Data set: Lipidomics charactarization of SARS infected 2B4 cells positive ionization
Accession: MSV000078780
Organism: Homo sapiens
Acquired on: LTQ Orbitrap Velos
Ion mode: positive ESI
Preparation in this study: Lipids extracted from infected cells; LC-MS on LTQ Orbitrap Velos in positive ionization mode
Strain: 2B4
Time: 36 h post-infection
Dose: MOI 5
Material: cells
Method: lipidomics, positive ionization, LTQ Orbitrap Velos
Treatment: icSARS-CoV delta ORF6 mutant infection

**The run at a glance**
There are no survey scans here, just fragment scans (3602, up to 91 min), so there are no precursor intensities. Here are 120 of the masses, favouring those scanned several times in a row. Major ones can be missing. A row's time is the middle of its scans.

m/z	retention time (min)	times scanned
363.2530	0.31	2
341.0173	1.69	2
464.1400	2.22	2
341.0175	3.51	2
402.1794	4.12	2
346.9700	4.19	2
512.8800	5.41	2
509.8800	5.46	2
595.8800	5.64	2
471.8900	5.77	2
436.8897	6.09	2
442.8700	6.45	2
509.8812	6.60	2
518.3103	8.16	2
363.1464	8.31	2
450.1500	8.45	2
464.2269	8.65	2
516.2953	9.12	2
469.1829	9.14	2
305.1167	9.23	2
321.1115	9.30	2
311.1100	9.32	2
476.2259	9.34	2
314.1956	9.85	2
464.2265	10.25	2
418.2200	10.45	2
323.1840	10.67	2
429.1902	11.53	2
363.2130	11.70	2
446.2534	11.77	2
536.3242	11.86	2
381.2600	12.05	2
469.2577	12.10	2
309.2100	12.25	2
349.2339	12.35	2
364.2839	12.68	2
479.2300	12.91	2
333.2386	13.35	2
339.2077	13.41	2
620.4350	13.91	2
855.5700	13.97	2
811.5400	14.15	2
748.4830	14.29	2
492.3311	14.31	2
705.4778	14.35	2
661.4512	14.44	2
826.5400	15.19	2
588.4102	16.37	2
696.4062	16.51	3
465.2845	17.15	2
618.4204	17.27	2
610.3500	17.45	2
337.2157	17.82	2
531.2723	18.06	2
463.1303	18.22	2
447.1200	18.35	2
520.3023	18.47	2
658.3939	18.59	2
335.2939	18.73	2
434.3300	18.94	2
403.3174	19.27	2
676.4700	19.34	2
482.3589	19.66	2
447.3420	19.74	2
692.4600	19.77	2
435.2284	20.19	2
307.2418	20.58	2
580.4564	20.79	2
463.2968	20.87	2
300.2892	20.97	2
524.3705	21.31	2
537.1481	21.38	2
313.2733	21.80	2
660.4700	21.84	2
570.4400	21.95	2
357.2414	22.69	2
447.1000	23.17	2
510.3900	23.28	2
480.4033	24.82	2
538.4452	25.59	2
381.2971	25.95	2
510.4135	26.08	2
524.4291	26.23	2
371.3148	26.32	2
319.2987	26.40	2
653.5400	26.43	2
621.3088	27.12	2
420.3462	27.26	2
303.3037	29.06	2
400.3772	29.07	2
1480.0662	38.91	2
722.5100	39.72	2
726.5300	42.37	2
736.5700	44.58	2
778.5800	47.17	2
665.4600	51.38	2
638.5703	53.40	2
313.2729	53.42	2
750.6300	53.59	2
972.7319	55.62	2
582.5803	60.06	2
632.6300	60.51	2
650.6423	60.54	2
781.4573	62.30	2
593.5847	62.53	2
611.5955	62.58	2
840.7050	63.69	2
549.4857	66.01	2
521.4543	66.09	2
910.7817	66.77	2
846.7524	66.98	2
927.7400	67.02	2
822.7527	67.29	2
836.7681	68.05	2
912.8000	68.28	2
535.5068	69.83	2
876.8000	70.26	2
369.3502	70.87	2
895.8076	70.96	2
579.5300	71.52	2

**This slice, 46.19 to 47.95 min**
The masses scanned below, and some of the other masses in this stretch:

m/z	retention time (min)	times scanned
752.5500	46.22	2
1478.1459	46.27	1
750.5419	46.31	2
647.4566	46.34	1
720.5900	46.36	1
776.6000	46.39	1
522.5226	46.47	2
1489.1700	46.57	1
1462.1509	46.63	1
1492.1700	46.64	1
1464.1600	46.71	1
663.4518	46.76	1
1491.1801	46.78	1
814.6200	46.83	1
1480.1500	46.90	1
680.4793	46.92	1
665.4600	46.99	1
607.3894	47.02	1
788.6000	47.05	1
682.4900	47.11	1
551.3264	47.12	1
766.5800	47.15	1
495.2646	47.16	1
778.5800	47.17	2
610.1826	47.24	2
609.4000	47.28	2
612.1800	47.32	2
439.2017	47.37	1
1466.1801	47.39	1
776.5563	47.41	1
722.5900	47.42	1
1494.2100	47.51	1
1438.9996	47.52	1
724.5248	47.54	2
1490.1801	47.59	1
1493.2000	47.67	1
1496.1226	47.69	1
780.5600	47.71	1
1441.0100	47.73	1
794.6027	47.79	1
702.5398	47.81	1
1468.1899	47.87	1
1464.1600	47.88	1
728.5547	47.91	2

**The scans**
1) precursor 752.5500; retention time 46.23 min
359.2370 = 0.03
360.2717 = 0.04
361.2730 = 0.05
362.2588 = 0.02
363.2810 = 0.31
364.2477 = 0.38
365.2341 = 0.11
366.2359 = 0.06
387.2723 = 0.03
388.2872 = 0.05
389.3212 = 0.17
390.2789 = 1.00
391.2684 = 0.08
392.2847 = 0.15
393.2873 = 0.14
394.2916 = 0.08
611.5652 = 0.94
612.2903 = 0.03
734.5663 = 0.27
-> Tentative composition C43H77NO7P+. The selected precursor is its M+2 isotope peak.

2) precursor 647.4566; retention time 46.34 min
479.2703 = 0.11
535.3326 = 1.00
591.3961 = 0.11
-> [M+H]+ of C42H63O3P; probably Irgafos 168, CC(C)(C)c1ccc(OP(Oc2ccc(C(C)(C)C)cc2C(C)(C)C)Oc2ccc(C(C)(C)C)cc2C(C)(C)C)c(C(C)(C)C)c1 or a near isomer.
Candidates for C42H63O3P [M+H]+, with the chance of each:
  Irgafos 168, CC(C)(C)c1ccc(OP(Oc2ccc(C(C)(C)C)cc2C(C)(C)C)Oc2ccc(C(C)(C)C)cc2C(C)(C)C)c(C(C)(C)C)c1 (41%)
  none of these (59%)
Fragment ions:
  479.2703 C30H40O3P+ loss of C12H24
  535.3326 C34H48O3P+ loss of C8H16
  591.3961 C38H56O3P+ loss of C4H8

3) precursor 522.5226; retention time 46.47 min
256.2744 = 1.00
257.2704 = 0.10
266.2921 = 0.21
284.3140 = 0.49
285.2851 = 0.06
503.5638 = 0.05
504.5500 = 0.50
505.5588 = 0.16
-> Tentative composition C34H68NO2+.

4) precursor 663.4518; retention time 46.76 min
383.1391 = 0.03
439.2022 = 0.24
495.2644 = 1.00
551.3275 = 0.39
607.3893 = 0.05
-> C42H63O4P, seen as [M+H]+. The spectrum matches Tris(2,4-di-tert-butylphenyl)phosphate, CC(C)(C)c1ccc(OP(=O)(Oc2ccc(C(C)(C)C)cc2C(C)(C)C)Oc2ccc(C(C)(C)C)cc2C(C)(C)C)c(C(C)(C)C)c1 (MSI level 2).
Fragment ions:
  383.1391 C22H24O4P+
  439.2022 C26H32O4P+
  495.2644 C30H40O4P+ loss of C12H24
  551.3275 C34H48O4P+ loss of C8H16
  607.3893 C38H56O4P+ loss of C4H8

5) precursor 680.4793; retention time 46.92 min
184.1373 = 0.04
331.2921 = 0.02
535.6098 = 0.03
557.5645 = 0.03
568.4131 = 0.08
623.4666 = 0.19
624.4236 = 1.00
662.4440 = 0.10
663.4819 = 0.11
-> Tentative composition C42H67NO4P+. This ion alone may not settle the call.

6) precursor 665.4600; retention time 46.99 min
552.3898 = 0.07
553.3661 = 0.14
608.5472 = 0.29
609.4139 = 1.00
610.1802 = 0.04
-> Tentative composition C42H64O4P+. The selected precursor is its M+2 isotope peak.

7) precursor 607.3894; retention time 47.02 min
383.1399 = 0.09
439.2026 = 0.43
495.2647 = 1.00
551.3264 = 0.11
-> C38H56O4P+; most likely C38H55O4P as [M+H]+. No structure assigned. Class: Organic phosphoric acids and derivatives.
Candidates for C38H55O4P [M+H]+, with the chance of each:
  CC(C)(C)c1ccc(OP(=O)(Oc2ccc(C(C)(C)C)cc2C(C)(C)C)Oc2ccc(C(C)(C)C)cc2C(C)(C)C)cc1 (in silico) (16%)
  (2-tert-butylphenyl) bis(2,4-ditert-butylphenyl) phosphate, CC(C)(C)c1ccc(OP(=O)(Oc2ccccc2C(C)(C)C)Oc2ccc(C(C)(C)C)cc2C(C)(C)C)c(C(C)(C)C)c1 (4%)
  none of these (80%)
Fragment ions:
  383.1399 C22H24O4P+
  439.2026 C26H32O4P+ loss of C12H24
  495.2647 C30H40O4P+ loss of C8H16
  551.3264 C34H48O4P+ loss of C4H8

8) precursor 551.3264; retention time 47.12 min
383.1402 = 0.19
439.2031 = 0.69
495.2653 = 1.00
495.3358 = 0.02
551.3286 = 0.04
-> [M+H]+ of C34H47O4P; a weak lead is bis(2,4-ditert-butylphenyl) phenyl phosphate, CC(C)(C)c1ccc(OP(=O)(Oc2ccccc2)Oc2ccc(C(C)(C)C)cc2C(C)(C)C)c(C(C)(C)C)c1 or something close to it. Class: Organic phosphoric acids and derivatives.
Candidates for C34H47O4P [M+H]+, with the chance of each:
  bis(2,4-ditert-butylphenyl) phenyl phosphate, CC(C)(C)c1ccc(OP(=O)(Oc2ccccc2)Oc2ccc(C(C)(C)C)cc2C(C)(C)C)c(C(C)(C)C)c1 (34%)
  none of these (66%)
Fragment ions:
  383.1402 C22H24O4P+ loss of C12H24
  439.2031 C26H32O4P+ loss of C8H16
  495.2653 C30H40O4P+ loss of C4H8
  551.3286 C34H48O4P+ precursor

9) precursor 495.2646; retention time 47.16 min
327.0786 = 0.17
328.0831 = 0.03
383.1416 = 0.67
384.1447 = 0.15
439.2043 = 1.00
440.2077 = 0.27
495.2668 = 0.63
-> Composition C30H40O4P+; not identified further. Class: Organic phosphoric acids and derivatives.
Fragment ions:
  327.0786 C18H16O4P+ loss of C12H24
  383.1416 C22H24O4P+ loss of C8H16
  439.2043 C26H32O4P+ loss of C4H8
  495.2668 C30H40O4P+ precursor

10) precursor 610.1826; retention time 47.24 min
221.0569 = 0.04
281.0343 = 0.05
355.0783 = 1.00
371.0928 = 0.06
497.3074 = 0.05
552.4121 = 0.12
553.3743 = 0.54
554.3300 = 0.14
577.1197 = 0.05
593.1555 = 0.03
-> Reads as siloxane background ion. A better scan would help confirm this.

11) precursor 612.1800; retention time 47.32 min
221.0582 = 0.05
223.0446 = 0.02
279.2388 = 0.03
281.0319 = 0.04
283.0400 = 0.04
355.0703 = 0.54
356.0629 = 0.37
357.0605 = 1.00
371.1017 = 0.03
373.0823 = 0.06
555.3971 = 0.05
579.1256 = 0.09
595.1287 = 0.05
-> Reads as siloxane background ion. A better scan would help confirm this.

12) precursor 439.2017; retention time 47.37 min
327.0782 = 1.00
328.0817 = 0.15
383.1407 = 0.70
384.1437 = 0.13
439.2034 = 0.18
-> C26H32O4P+; most likely C26H31O4P as [M+H]+. No structure assigned.
Fragment ions:
  327.0782 C18H16O4P+ loss of C8H16
  383.1407 C22H24O4P+ loss of C4H8
  439.2034 C26H32O4P+ precursor

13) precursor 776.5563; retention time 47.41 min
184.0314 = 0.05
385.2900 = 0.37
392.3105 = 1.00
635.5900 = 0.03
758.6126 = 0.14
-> Tentative composition C45H79NO7P+. A better scan would help confirm this.

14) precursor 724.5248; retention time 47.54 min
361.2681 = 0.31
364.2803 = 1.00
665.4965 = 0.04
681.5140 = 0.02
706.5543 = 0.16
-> Tentative composition C41H75NO7P+. A better scan would help confirm this.

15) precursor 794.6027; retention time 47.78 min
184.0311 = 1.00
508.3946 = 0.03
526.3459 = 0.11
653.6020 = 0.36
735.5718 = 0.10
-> Tentatively the lipid PC 38:3 (C46H86NO8P, [M+H-H2O]+).

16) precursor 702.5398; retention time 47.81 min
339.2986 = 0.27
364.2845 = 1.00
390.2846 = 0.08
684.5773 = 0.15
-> Tentative composition C39H77NO7P+. A better scan would help confirm this.
Fragment ions:
  364.2845 C22H38NO3+

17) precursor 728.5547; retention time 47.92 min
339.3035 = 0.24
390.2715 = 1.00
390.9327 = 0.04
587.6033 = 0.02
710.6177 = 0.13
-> Tentative composition C41H79NO7P+. A better scan would help confirm this.

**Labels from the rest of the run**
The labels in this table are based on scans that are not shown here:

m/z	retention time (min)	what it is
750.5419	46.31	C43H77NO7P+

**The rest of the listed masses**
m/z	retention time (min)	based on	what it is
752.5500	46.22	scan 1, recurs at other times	perhaps an isotope peak of C43H77NO7P+ (perhaps background, or a peak's tail)
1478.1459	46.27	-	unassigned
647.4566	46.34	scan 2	likely Irgafos 168 or an isomer, C42H63O3P [M+H]+, usually a lab contaminant
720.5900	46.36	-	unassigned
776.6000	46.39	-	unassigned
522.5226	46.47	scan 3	tentatively C34H68NO2+
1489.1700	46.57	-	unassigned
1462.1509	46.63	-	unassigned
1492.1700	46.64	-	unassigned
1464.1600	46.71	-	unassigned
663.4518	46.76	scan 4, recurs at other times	putatively Tris(2,4-di-tert-butylphenyl)phosphate, C42H63O4P [M+H]+, usually a lab contaminant (perhaps background, or a peak's tail)
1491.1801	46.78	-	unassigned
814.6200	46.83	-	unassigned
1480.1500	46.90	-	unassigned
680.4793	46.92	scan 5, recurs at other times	tentatively C42H67NO4P+ (perhaps background, or a peak's tail)
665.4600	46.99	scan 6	perhaps an isotope peak of C42H64O4P+
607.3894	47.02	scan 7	probably C38H55O4P [M+H]+
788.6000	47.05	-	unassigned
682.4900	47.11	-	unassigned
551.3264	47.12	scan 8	tentatively bis(2,4-ditert-butylphenyl) phenyl phosphate or an isomer, C34H47O4P [M+H]+, usually a lab contaminant
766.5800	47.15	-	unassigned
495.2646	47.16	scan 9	C30H40O4P+
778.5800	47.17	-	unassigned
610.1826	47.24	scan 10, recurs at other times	probably a siloxane background ion (perhaps background, or a peak's tail)
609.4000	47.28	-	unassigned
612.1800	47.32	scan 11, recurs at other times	probably a siloxane background ion (perhaps background, or a peak's tail)
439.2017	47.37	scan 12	probably C26H31O4P [M+H]+
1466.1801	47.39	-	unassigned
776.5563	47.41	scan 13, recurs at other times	tentatively C45H79NO7P+ (perhaps background, or a peak's tail)
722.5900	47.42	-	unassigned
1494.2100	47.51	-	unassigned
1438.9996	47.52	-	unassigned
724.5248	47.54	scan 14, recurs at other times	tentatively C41H75NO7P+ (perhaps background, or a peak's tail)
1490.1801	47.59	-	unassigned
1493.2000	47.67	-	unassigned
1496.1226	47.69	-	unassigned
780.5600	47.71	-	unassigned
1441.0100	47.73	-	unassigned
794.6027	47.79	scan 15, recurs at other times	tentatively PC 38:3, C46H86NO8P [M+H-H2O]+ (perhaps background, or a peak's tail)
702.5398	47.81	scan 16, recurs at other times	tentatively C39H77NO7P+ (perhaps background, or a peak's tail)
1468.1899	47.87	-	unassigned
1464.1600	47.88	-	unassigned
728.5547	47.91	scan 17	tentatively C41H79NO7P+